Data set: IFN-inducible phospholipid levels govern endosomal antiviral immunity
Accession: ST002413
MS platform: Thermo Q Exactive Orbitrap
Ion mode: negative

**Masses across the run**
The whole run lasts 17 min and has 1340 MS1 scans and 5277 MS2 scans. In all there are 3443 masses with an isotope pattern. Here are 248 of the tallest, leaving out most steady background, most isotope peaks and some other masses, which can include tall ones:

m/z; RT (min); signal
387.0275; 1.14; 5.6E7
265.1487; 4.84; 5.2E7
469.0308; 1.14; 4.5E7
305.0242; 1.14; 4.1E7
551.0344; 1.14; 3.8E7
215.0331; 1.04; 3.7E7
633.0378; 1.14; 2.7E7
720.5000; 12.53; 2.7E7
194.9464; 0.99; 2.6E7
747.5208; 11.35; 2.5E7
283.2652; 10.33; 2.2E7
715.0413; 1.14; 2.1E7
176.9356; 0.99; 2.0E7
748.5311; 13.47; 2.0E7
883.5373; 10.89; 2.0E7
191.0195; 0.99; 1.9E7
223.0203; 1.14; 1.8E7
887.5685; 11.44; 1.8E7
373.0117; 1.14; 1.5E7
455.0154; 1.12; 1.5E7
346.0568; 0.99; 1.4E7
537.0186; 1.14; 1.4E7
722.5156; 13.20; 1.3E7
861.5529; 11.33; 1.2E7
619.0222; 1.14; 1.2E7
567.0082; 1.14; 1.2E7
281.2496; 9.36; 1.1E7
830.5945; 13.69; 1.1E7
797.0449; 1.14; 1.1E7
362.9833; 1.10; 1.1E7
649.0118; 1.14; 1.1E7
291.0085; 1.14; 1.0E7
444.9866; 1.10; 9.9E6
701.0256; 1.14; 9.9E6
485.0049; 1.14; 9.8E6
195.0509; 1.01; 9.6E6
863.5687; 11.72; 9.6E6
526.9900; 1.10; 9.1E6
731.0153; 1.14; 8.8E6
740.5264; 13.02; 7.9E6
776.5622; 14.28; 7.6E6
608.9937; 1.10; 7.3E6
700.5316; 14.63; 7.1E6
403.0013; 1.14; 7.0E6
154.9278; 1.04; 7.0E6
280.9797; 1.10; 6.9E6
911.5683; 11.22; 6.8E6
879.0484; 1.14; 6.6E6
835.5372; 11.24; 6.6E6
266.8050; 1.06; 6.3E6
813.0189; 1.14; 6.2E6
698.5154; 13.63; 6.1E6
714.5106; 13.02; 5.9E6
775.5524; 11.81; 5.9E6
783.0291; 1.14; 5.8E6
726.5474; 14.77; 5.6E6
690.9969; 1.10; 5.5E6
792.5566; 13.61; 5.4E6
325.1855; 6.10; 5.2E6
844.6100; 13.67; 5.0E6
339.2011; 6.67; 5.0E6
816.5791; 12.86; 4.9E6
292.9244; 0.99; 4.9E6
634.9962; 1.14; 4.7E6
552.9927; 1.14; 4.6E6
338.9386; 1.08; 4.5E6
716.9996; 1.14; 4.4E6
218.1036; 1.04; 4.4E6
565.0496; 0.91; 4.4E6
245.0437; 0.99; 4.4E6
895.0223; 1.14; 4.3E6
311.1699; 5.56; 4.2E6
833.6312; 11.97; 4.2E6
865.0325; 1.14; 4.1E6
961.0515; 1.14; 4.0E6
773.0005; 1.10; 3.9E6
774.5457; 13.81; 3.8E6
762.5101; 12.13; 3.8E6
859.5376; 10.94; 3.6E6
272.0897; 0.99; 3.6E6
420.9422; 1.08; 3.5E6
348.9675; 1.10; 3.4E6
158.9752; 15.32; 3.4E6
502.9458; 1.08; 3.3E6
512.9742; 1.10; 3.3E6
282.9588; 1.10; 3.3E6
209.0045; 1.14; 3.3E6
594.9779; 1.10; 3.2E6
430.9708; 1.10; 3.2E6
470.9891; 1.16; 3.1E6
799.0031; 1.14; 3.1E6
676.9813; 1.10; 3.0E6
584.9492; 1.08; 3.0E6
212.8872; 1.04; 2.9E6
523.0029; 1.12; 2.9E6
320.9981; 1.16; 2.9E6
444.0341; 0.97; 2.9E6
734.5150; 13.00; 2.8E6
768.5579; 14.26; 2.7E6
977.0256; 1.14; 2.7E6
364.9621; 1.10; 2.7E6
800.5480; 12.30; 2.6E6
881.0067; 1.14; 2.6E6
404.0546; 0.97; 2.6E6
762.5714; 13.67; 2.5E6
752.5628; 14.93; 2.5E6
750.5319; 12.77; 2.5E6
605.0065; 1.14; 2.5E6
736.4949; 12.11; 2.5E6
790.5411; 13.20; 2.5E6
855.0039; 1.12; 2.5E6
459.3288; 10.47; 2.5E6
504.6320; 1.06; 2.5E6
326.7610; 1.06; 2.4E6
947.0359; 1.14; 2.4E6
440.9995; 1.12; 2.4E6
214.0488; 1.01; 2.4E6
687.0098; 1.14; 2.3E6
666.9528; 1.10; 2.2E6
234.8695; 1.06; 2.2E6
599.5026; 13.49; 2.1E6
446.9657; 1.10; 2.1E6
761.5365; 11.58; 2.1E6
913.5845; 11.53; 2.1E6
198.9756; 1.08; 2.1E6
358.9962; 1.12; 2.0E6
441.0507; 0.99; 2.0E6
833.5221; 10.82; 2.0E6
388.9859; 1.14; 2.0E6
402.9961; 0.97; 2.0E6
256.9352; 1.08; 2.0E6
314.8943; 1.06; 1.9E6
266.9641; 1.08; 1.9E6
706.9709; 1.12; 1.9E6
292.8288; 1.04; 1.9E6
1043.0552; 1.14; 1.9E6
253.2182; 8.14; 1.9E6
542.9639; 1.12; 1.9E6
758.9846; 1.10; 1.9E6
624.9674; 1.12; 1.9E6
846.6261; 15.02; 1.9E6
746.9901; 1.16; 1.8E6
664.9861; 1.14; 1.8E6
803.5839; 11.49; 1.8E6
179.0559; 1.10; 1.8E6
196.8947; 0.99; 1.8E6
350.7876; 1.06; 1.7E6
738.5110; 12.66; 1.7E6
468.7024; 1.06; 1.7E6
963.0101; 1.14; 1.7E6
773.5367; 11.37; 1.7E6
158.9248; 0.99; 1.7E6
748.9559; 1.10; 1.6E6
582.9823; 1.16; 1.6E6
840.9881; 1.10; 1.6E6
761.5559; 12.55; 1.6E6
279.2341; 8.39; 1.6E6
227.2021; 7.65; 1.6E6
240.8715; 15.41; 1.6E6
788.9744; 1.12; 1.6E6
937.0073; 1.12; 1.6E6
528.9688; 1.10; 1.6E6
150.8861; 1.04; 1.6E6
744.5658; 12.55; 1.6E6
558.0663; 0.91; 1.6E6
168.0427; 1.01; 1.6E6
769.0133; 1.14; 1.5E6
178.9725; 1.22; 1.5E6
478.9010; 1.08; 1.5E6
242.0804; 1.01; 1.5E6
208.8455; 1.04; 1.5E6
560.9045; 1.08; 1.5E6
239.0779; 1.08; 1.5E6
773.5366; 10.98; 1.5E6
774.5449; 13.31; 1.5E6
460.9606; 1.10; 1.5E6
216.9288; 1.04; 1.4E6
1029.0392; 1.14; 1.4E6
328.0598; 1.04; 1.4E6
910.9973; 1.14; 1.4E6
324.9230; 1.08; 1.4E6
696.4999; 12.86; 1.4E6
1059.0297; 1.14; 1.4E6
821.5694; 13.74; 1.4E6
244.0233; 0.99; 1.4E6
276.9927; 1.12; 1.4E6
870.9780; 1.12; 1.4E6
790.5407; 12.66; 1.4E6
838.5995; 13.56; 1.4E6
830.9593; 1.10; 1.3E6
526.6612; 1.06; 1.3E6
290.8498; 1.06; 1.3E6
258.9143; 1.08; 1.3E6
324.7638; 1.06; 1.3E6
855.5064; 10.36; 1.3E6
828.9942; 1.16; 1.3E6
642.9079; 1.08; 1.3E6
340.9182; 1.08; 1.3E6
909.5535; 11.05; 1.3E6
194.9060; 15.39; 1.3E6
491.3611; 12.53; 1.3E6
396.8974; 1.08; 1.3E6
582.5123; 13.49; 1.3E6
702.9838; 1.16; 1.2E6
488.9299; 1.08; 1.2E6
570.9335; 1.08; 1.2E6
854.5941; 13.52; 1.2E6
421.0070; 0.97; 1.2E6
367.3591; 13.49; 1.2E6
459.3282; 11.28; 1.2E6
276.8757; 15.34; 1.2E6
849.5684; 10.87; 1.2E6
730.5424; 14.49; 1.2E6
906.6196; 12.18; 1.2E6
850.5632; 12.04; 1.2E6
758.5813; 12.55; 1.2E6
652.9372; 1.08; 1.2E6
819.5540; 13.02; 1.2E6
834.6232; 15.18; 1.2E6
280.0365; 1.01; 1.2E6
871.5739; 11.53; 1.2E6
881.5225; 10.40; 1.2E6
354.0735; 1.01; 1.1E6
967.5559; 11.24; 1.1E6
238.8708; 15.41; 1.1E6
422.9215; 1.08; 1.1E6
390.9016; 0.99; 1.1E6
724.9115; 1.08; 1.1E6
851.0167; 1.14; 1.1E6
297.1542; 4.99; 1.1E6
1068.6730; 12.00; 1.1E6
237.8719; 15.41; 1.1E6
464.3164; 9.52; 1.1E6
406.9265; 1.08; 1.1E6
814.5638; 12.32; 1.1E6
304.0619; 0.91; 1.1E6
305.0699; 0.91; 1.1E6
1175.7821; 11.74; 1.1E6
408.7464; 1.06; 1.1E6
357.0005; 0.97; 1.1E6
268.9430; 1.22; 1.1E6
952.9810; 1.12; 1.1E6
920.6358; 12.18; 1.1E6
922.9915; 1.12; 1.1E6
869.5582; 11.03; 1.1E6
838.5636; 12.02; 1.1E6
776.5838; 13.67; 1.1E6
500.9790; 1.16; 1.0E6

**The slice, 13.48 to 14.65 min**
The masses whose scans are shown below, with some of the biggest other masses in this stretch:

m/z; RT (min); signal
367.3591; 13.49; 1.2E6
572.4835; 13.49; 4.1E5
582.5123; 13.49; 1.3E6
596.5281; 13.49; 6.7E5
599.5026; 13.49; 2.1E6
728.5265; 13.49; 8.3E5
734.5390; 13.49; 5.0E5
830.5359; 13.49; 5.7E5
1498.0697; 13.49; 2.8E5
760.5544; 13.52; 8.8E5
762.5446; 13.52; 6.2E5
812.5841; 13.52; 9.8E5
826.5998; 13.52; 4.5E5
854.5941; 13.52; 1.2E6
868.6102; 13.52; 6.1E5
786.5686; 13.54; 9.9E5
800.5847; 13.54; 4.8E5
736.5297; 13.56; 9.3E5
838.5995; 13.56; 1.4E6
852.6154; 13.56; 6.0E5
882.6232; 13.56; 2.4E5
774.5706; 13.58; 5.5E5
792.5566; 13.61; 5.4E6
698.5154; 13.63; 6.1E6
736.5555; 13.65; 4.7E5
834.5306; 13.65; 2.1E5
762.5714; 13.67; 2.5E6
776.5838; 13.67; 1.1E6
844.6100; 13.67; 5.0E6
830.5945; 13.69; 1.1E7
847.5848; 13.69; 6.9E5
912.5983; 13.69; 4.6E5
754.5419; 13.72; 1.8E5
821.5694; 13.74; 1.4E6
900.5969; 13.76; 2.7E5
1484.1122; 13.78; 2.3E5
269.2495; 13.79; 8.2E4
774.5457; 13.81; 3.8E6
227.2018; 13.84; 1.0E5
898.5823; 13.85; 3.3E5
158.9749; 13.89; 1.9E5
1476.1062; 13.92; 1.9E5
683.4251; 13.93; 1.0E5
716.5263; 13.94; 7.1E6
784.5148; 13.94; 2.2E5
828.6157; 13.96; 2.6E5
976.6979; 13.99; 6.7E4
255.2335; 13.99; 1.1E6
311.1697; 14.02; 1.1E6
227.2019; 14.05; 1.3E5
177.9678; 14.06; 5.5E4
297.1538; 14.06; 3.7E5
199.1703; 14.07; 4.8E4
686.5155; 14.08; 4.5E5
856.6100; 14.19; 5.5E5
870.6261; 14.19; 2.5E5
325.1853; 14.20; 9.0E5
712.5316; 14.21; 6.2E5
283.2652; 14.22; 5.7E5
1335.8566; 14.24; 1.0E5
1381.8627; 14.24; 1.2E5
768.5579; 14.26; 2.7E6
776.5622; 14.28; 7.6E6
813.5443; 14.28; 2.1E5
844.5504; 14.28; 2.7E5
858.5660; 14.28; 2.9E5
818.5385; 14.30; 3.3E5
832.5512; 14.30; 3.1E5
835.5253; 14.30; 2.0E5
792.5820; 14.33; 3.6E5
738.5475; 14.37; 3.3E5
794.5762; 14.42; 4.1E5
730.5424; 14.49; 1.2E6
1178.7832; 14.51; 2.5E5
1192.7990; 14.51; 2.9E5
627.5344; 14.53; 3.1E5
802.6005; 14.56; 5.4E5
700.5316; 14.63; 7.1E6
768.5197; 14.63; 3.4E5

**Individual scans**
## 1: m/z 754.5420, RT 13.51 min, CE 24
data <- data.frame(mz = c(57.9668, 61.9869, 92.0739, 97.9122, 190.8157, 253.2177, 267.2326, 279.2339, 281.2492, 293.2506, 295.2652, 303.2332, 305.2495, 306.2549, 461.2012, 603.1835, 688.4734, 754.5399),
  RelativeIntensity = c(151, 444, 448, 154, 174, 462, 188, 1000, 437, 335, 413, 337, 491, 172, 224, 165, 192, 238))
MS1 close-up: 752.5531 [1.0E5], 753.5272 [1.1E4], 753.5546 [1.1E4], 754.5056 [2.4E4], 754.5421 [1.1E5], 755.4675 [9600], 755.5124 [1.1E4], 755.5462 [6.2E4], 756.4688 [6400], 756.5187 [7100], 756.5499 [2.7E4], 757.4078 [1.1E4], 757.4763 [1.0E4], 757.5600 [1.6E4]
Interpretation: The ion is C42H77NO8P-. (p = 0.91).
Peak formulas, by exact mass:
253.2177: C16H29O2-
267.2326: C17H31O2-
279.2339: C18H31O2-
281.2492: C18H33O2-
295.2652: C19H35O2-
303.2332: C20H31O2-
305.2495: C20H33O2-
688.4734: C40H67NO6P-
754.5399: C42H77NO8P- precursor

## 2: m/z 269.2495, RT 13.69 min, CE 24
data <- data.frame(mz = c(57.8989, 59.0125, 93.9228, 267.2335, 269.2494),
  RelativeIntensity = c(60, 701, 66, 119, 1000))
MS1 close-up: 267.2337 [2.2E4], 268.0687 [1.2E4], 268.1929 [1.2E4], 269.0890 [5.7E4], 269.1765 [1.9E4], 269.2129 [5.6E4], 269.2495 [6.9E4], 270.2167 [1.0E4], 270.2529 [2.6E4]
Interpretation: The ion is C17H33O2-. May be an in-source fragment. The spectrum may be mixed.

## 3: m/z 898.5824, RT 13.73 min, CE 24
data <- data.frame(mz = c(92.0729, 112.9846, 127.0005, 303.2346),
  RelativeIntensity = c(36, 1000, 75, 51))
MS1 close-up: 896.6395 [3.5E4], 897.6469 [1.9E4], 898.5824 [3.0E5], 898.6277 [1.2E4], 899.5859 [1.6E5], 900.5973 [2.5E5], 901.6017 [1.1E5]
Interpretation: The ion is C46H86NNaO12P-. Another ion of the same compound would help confirm this.

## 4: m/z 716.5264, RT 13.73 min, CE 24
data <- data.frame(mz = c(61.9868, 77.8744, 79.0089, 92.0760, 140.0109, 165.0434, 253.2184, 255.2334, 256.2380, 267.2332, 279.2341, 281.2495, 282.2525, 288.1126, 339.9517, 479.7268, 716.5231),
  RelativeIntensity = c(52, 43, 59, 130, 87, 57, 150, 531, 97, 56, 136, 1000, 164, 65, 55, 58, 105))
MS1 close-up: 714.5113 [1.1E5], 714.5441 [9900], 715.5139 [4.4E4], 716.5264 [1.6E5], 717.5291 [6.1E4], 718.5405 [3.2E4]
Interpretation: Level 3: PE 16:0_18:1 | C39H76NO8P | [M-H]-. Chain lengths come from the fragments; sn-positions and double-bond positions are open.
Peak formulas, by exact mass:
253.2184: C16H29O2-
255.2334: C16H31O2-
267.2332: C17H31O2-
279.2341: C18H31O2-
281.2495: C18H33O2-
716.5231: C39H75NO8P- precursor

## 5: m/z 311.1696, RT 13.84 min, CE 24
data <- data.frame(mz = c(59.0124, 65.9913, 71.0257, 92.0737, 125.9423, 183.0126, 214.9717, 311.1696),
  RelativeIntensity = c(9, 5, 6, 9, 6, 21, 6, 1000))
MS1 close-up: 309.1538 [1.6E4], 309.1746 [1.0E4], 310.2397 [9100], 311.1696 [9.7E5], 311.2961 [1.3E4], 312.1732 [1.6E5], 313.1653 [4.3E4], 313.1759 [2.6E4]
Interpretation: The ion is C17H27O3S-. This scan alone may not settle the call.

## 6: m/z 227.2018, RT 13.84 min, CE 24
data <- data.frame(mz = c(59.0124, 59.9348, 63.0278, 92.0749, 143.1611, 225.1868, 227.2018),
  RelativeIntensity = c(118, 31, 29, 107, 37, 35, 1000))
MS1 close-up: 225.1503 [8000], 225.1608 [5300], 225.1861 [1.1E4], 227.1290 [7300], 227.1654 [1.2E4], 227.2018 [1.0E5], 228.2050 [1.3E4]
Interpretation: The ion is C14H27O2-. May be an in-source fragment.

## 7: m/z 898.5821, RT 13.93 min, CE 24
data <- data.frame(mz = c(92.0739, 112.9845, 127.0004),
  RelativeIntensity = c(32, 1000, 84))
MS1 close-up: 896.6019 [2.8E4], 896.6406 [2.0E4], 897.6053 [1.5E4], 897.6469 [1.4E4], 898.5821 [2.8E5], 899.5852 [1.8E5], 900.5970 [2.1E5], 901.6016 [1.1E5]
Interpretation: The ion is C46H86NNaO12P-. Another ion of the same compound would help confirm this.

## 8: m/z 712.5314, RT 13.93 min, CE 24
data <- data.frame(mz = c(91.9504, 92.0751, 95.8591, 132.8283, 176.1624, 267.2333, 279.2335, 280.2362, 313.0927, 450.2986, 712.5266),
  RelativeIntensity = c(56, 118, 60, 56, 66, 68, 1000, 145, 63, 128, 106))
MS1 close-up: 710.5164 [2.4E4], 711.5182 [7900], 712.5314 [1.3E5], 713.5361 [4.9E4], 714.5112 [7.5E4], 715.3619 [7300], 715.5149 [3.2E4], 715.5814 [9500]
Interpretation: A weak lead: PC O-32:3, C40H76NO7P, [M-H]-. This scan alone may not settle the call. (p = 0.67).
Peak formulas, by exact mass:
267.2333: C17H31O2-
279.2335: C18H31O2-
450.2986: C22H45NO6P-
712.5266: C40H75NO7P- precursor

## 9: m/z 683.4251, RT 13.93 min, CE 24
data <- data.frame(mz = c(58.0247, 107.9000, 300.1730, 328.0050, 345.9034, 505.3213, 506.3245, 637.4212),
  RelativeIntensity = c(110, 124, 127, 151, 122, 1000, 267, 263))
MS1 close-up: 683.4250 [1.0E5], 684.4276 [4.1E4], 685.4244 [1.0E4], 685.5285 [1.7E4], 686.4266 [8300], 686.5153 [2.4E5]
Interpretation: Formula candidates: C34H59N4O10-, score 0.19.

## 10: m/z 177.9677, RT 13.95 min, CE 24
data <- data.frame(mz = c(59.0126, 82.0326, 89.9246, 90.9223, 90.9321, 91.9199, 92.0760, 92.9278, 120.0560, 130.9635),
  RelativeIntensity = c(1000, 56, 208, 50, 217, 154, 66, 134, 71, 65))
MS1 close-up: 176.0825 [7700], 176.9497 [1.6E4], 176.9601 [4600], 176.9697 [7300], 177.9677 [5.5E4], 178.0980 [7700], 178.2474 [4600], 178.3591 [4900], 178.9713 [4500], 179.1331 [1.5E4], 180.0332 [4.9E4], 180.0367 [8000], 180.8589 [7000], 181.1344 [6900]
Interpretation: Likely inorganic or metal-containing ion. (p = 0.80)

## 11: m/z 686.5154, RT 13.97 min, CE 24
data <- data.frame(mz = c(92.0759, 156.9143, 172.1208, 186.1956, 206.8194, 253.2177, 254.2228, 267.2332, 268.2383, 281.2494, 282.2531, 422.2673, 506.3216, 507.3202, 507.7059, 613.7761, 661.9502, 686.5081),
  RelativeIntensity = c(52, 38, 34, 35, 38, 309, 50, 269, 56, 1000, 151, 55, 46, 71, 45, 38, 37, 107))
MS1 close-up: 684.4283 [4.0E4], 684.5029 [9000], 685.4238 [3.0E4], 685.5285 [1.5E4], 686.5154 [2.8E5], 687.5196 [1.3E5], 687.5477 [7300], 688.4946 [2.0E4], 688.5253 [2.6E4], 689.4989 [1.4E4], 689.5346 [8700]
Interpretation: Likely formula C38H74NO7P ([M-H]-, ion C38H73NO7P-). (p = 0.94). Likely class: Glycerophospholipids.
Peak formulas, by exact mass:
253.2177: C16H29O2-
267.2332: C17H31O2-
281.2494: C18H33O2-
422.2673: C20H41NO6P-
686.5081: C38H73NO7P- precursor

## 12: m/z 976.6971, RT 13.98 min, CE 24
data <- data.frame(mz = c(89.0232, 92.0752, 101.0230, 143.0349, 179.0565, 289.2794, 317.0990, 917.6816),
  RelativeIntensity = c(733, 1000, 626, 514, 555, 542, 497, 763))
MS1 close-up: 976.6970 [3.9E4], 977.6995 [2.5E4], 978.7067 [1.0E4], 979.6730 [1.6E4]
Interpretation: Ion formula probably C52H98NO15-.

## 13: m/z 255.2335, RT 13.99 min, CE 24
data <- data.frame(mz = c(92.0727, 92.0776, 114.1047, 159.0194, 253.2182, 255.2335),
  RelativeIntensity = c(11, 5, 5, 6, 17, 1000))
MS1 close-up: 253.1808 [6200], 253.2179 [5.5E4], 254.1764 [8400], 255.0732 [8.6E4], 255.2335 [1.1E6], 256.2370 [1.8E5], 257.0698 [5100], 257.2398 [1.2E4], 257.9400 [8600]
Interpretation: The ion is C16H31O2-. May be an in-source fragment.

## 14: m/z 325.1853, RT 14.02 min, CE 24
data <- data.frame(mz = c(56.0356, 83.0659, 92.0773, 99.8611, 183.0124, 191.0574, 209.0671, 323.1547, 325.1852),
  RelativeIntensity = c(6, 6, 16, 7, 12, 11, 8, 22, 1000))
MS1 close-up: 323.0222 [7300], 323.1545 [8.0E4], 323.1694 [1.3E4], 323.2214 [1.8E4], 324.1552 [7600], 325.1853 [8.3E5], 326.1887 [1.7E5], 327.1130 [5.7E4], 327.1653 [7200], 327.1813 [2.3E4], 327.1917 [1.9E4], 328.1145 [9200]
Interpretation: Likely formula C18H30O3S ([M-H]-, ion C18H29O3S-).

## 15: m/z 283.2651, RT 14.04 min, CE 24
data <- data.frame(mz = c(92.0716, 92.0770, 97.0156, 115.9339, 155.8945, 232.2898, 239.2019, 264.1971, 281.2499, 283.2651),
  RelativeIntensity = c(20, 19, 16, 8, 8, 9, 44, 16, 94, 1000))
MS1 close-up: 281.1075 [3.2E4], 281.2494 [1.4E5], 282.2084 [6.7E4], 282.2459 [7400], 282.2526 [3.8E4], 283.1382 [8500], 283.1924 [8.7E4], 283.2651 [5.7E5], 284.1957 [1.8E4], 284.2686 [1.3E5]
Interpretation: The ion is C18H35O2-. May be an in-source fragment.

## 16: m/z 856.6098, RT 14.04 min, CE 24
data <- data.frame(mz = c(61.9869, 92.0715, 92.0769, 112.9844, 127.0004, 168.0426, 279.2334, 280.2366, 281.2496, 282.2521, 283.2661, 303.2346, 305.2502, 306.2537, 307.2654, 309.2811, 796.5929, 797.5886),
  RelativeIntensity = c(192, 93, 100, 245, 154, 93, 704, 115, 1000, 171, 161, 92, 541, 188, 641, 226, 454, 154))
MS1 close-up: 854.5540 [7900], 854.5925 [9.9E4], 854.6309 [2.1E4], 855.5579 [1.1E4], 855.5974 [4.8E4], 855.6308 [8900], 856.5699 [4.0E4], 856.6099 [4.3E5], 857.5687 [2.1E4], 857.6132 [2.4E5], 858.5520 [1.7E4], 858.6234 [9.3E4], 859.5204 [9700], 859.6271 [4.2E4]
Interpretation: The ion is C47H87NO10P-. (p = 0.97).
Peak formulas, by exact mass:
92.0715: C3H10NO2-
168.0426: C4H11NO4P-
279.2334: C18H31O2-
281.2496: C18H33O2-
305.2502: C20H33O2-
307.2654: C20H35O2-
309.2811: C20H37O2-

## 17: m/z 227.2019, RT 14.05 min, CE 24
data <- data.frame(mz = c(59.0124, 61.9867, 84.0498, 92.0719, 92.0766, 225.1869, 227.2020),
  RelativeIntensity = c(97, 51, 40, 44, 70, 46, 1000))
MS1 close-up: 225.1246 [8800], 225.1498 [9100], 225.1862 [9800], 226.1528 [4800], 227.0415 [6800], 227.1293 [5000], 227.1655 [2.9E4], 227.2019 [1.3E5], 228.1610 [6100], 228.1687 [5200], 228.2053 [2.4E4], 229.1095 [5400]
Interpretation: Ion formula probably C14H27O2-. May be an in-source fragment.

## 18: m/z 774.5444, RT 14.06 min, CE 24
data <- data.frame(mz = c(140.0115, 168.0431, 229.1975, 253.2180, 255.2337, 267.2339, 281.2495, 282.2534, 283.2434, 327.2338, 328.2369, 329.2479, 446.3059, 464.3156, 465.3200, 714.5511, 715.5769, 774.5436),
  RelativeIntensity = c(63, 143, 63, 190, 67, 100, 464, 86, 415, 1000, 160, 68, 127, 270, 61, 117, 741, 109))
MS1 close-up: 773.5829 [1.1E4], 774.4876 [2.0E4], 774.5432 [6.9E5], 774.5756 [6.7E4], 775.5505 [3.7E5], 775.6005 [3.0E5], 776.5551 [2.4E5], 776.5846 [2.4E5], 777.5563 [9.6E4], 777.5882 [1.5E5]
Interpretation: C45H77NO7P- fits the precursor's mass; [M-H]- of C45H78NO7P. Structure not assigned.
Peak formulas, by exact mass:
140.0115: C2H7NO4P-
168.0431: C4H11NO4P-
229.1975: C17H25-
253.2180: C16H29O2-
255.2337: C16H31O2-
267.2339: C17H31O2-
281.2495: C18H33O2-
283.2434: C21H31-
327.2338: C22H31O2-
446.3059: C23H45NO5P-
464.3156: C23H47NO6P-
774.5436: C45H77NO7P- precursor

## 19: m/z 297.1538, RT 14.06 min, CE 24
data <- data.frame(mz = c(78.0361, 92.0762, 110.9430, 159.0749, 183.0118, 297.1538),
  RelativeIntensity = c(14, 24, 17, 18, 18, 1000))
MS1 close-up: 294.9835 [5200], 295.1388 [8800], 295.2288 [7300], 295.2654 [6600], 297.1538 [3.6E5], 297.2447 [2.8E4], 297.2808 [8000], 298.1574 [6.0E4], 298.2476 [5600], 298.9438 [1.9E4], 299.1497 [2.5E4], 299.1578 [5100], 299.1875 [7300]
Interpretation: The ion is C16H25O3S-. This scan alone may not settle the call.

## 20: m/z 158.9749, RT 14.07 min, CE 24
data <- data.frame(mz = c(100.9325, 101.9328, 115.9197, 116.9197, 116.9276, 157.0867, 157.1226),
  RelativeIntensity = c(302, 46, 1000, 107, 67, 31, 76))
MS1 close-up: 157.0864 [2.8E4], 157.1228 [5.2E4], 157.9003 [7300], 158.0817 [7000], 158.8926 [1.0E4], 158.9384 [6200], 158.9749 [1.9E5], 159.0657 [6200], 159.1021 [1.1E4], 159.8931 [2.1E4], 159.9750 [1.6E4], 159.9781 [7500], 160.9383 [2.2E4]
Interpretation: Likely inorganic or metal-containing ion. (p = 0.80)

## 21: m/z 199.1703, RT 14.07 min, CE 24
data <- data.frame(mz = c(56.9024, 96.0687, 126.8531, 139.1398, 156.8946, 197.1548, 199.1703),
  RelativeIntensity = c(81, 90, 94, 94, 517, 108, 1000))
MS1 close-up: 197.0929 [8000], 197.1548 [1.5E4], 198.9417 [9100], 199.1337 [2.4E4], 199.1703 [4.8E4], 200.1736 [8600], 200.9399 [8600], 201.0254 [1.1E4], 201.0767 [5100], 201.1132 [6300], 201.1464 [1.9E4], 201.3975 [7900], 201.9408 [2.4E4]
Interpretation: Likely inorganic or metal-containing ion. This scan alone may not settle the call. (p = 0.78)

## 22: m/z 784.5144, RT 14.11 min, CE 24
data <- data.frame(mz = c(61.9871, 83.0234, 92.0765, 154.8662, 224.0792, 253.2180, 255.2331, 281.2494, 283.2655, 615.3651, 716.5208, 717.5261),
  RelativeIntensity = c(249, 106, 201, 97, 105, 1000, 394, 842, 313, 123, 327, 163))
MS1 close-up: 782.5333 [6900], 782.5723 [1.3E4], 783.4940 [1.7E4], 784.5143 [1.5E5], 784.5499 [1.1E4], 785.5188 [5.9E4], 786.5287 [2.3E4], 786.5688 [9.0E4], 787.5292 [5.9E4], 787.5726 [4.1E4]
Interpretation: This mass peaks at the same time as that of scan 4, and together they fit one molecule, C39H76NO8P, as [M-H]- there and [M-H+HCOONa]- here. That would make the ion C40H76NNaO10P-.
Peak formulas, by exact mass:
253.2180: C16H29O2-
255.2331: C16H31O2-
281.2494: C18H33O2-
283.2655: C18H35O2-
615.3651: C30H57NaO9P-

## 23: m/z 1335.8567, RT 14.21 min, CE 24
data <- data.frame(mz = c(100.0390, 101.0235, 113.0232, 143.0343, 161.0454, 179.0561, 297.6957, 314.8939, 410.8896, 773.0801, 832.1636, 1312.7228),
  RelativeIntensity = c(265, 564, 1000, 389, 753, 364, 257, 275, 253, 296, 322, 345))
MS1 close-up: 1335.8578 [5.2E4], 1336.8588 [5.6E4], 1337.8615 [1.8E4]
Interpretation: Likely formula C68H124N2O23 ([M-H]-, ion C68H123N2O23-).

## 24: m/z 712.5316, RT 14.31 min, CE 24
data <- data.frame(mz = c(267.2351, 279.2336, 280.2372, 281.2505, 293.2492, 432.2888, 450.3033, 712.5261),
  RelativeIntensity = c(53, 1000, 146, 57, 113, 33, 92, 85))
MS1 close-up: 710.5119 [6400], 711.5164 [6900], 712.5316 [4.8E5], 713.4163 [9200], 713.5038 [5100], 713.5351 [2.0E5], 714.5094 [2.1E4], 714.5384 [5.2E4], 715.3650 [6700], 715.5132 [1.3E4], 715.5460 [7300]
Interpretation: Likely formula C40H76NO7P ([M-H]-, ion C40H75NO7P-). (p = 0.97).
Peak formulas, by exact mass:
279.2336: C18H31O2-
293.2492: C19H33O2-
712.5261: C40H75NO7P- precursor

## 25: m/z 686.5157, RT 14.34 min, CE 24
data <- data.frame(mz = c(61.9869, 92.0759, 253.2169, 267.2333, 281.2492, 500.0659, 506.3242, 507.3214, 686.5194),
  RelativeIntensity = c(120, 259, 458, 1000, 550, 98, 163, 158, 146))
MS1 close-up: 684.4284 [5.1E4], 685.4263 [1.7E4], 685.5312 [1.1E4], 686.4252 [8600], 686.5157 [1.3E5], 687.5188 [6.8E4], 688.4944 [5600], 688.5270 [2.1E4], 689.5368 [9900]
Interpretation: The ion is C38H73NO7P-. (p = 0.99).
Peak formulas, by exact mass:
253.2169: C16H29O2-
267.2333: C17H31O2-
281.2492: C18H33O2-
686.5194: C38H73NO7P- precursor

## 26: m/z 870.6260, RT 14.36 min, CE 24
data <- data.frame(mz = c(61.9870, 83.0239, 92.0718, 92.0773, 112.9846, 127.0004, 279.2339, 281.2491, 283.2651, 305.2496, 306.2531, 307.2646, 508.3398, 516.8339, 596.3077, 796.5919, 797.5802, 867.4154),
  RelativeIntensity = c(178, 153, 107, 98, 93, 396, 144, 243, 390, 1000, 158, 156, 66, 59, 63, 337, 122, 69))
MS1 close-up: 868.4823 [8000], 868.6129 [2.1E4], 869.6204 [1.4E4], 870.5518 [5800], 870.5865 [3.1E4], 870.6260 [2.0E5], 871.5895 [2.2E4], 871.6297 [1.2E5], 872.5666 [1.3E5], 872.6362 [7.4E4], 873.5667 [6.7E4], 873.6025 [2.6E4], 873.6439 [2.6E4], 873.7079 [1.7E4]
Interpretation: PC 38:3, C46H86NO8P, [M+CH3COO]-; phosphatidylcholine by its class-specific fragments.
Peak formulas, by exact mass:
92.0718: C3H10NO2-
279.2339: C18H31O2-
281.2491: C18H33O2-
283.2651: C18H35O2-
305.2496: C20H33O2-
307.2646: C20H35O2-

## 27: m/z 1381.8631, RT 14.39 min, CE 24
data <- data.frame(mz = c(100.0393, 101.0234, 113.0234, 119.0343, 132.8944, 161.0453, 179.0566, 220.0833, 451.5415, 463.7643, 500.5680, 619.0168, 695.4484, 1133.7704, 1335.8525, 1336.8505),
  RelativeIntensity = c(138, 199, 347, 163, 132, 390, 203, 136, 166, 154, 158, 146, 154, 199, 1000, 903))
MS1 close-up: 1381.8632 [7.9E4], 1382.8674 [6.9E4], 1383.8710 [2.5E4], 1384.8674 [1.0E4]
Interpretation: Comes out with scan 23, and together they fit one molecule, C68H124N2O23, as [M-H]- there and [M+HCOO]- here. The ion is then C69H125N2O25-.

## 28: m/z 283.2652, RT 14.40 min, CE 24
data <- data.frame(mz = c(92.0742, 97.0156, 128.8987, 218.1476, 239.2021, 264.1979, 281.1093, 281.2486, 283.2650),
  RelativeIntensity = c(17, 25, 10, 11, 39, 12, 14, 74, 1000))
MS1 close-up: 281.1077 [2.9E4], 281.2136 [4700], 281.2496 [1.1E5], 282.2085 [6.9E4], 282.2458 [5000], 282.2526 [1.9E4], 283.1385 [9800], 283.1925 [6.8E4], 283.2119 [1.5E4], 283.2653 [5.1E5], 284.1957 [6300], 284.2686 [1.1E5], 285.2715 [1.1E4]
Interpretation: The ion is C18H35O2-. May be an in-source fragment.

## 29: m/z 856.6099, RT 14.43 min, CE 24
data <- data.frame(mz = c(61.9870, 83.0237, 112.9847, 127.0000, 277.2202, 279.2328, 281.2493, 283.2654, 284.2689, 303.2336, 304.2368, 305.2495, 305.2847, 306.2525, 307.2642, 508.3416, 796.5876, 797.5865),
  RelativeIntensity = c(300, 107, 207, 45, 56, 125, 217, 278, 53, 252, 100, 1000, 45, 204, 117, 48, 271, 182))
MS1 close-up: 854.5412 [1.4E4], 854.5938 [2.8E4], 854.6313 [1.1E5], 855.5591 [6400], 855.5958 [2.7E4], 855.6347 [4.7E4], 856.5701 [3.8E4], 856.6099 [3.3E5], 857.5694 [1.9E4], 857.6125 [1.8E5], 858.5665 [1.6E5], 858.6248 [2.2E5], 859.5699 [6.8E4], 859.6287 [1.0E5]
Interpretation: Comes out with scan 26, and the two masses fit one molecule, C46H86NO8P, as [M+CH3COO]- there and [M+HCOO]- here. PC 38:3, C46H86NO8P, [M+HCOO]-; phosphatidylcholine by its class-specific fragments.
Peak formulas, by exact mass:
279.2328: C18H31O2-
281.2493: C18H33O2-
283.2654: C18H35O2-
303.2336: C20H31O2-
305.2495: C20H33O2-
305.2847: C21H37O-
307.2642: C20H35O2-
508.3416: C25H51NO7P-
796.5876: C45H83NO8P- (loss of C2H4O2)

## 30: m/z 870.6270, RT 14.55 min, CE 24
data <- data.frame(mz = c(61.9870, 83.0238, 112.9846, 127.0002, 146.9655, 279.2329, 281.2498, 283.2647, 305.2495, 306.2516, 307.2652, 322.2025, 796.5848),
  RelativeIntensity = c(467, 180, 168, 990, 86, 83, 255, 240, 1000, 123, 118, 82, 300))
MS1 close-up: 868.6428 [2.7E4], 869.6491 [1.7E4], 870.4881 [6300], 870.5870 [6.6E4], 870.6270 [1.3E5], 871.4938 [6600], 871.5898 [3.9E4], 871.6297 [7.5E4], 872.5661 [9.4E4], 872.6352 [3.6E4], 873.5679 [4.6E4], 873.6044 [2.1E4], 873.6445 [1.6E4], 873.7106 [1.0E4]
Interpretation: Lipid: PC 38:3 (C46H86NO8P, [M+CH3COO]-). Only the total of carbons and double bonds is known.
Peak formulas, by exact mass:
279.2329: C18H31O2-
281.2498: C18H33O2-
283.2647: C18H35O2-
305.2495: C20H33O2-
307.2652: C20H35O2-
322.2025: C18H28NO4-

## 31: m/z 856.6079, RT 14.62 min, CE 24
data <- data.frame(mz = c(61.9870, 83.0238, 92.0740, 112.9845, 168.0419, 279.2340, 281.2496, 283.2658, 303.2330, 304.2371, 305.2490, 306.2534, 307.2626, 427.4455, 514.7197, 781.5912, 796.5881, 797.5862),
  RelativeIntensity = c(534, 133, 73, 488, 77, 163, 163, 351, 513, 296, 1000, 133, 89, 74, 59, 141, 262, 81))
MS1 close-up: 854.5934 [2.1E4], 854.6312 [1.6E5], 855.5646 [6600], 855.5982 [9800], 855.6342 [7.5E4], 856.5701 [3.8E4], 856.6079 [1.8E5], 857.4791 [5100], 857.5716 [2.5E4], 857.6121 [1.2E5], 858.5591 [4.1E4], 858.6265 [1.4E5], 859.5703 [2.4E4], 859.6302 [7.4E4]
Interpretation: This mass peaks at the same time as that of scan 26, and the two masses fit one molecule, C46H86NO8P, as [M+CH3COO]- there and [M+HCOO]- here. Fragments are those of a phosphatidylcholine. Mass fits PC 18:0_20:3, C46H86NO8P, as [M+HCOO]-.
Peak formulas, by exact mass:
279.2340: C18H31O2-
281.2496: C18H33O2-
283.2658: C18H35O2-
303.2330: C20H31O2-
305.2490: C20H33O2-
796.5881: C45H83NO8P- (loss of C2H4O2)

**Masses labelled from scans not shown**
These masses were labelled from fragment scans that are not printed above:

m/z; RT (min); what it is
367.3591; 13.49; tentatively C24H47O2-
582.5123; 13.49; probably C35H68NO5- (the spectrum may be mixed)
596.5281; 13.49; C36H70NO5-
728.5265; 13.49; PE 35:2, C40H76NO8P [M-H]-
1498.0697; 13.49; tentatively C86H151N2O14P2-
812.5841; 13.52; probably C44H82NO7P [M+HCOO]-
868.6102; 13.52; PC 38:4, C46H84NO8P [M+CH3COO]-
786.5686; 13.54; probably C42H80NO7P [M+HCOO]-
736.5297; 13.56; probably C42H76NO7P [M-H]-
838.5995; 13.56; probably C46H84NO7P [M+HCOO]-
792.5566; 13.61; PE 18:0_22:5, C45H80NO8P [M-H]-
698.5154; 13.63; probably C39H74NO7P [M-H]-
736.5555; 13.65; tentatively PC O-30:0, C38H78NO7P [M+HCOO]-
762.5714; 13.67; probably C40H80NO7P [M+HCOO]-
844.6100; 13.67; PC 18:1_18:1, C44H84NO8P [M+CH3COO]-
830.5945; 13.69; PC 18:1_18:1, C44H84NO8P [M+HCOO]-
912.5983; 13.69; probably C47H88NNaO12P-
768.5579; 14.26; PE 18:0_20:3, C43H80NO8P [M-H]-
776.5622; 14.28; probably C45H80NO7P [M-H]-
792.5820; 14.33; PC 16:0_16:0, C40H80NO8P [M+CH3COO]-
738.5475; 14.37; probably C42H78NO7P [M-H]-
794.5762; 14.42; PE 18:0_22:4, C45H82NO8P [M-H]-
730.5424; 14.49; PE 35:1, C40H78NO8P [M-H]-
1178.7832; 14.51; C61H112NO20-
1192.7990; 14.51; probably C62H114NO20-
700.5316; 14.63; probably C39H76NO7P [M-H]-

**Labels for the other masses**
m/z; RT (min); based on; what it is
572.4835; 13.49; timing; probably [M+Cl]- of the molecule that gives 582.5123 (C34H67NO3)
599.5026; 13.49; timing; probably [M+NO3]- of the molecule that gives 582.5123 (C34H67NO3)
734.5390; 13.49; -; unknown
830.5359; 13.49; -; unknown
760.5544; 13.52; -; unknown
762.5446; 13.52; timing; probably [M+Na-2H]- of the molecule that gives 786.5686 (C42H80NO7P)
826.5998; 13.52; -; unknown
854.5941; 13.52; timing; probably [M+HCOO]- of the molecule that gives 868.6102 (PC 38:4)
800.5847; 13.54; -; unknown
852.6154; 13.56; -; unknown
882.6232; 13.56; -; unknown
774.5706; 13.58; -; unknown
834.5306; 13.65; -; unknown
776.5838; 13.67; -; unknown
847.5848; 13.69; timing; probably [M+NO3]- of the molecule that gives 830.5945 (PC 18:1_18:1)
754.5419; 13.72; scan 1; C42H77NO8P-
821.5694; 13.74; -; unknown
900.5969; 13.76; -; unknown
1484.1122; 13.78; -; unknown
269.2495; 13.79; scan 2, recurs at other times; probably C17H33O2- (the spectrum may be mixed) (perhaps background, or a peak's tail)
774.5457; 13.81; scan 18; probably C45H78NO7P [M-H]-
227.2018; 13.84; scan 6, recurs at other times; probably C14H27O2- (perhaps background, or a peak's tail)
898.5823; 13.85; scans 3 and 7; probably C46H86NNaO12P-
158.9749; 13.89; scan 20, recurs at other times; probably an inorganic or metal-containing ion (perhaps background, or a peak's tail)
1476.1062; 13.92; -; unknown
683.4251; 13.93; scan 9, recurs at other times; unknown (perhaps background, or a peak's tail)
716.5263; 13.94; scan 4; PE 16:0_18:1, C39H76NO8P [M-H]-
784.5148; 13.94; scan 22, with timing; probably [M-H+HCOONa]- of the molecule that gives 716.5263 (PE 16:0_18:1)
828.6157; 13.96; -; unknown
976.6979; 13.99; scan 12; tentatively C52H98NO15-
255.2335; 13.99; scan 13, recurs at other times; probably C16H31O2- (perhaps background, or a peak's tail)
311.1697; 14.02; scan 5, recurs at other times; probably C17H27O3S- (perhaps background, or a peak's tail)
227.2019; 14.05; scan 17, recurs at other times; tentatively C14H27O2- (perhaps background, or a peak's tail)
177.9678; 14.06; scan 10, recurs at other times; probably an inorganic or metal-containing ion (perhaps background, or a peak's tail)
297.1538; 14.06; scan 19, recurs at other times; probably C16H25O3S- (perhaps background, or a peak's tail)
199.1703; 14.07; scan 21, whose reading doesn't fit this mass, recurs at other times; unknown (perhaps background, or a peak's tail)
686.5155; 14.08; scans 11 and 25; probably C38H74NO7P [M-H]-
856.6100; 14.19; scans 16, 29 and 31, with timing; probably [M+HCOO]- of the molecule that gives 870.6261 (PC 38:3)
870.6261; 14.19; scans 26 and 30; PC 38:3, C46H86NO8P [M+CH3COO]-
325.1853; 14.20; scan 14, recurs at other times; probably C18H30O3S [M-H]- (perhaps background, or a peak's tail)
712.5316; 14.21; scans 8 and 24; tentatively PC O-32:3, C40H76NO7P [M-H]-
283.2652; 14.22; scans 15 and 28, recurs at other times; probably C18H35O2- (perhaps background, or a peak's tail)
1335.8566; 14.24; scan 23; probably C68H124N2O23 [M-H]-
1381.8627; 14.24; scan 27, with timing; probably [M+HCOO]- of the molecule that gives 1335.8566 (C68H124N2O23)
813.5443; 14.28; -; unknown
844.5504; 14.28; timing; probably [M-H+HCOONa]- of the molecule that gives 776.5622 (C45H80NO7P)
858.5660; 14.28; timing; probably [M-H+CH3COONa]- of the molecule that gives 776.5622 (C45H80NO7P)
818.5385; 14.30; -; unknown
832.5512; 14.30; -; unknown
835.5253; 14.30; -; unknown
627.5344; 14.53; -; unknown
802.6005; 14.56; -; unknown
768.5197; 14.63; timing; probably [M-H+HCOONa]- of the molecule that gives 700.5316 (C39H76NO7P)

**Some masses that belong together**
- At 13.49 min, 3 masses probably come from one molecule, C34H67NO3: 582.5123 [M+HCOO]-, 572.4835 [M+Cl]- and 599.5026 [M+NO3]-.
- At 13.52 min, 2 masses probably come from one molecule, PC 38:4 (C46H84NO8P): 868.6102 [M+CH3COO]- and 854.5941 [M+HCOO]-.
- At 13.54 min, 2 masses probably come from one molecule, C42H80NO7P: 786.5686 [M+HCOO]- and 762.5446 [M+Na-2H]-.
- At 13.69 min, 2 masses probably come from one molecule, PC 18:1_18:1 (C44H84NO8P): 830.5945 [M+HCOO]- and 847.5848 [M+NO3]-.
- At 13.94 min, 2 masses probably come from one molecule, PE 16:0_18:1 (C39H76NO8P): 716.5263 [M-H]- and 784.5148 [M-H+HCOONa]-.
- At 14.19 min, 2 masses probably come from one molecule, PC 38:3 (C46H86NO8P): 870.6261 [M+CH3COO]- and 856.6100 [M+HCOO]-.
- At 14.24 min, 2 masses probably come from one molecule, C68H124N2O23: 1335.8566 [M-H]- and 1381.8627 [M+HCOO]-.
- At 14.28 min, 3 masses probably come from one molecule, C45H80NO7P: 776.5622 [M-H]-, 844.5504 [M-H+HCOONa]- and 858.5660 [M-H+CH3COONa]-.
- At 14.63 min, 2 masses probably come from one molecule, C39H76NO7P: 700.5316 [M-H]- and 768.5197 [M-H+HCOONa]-.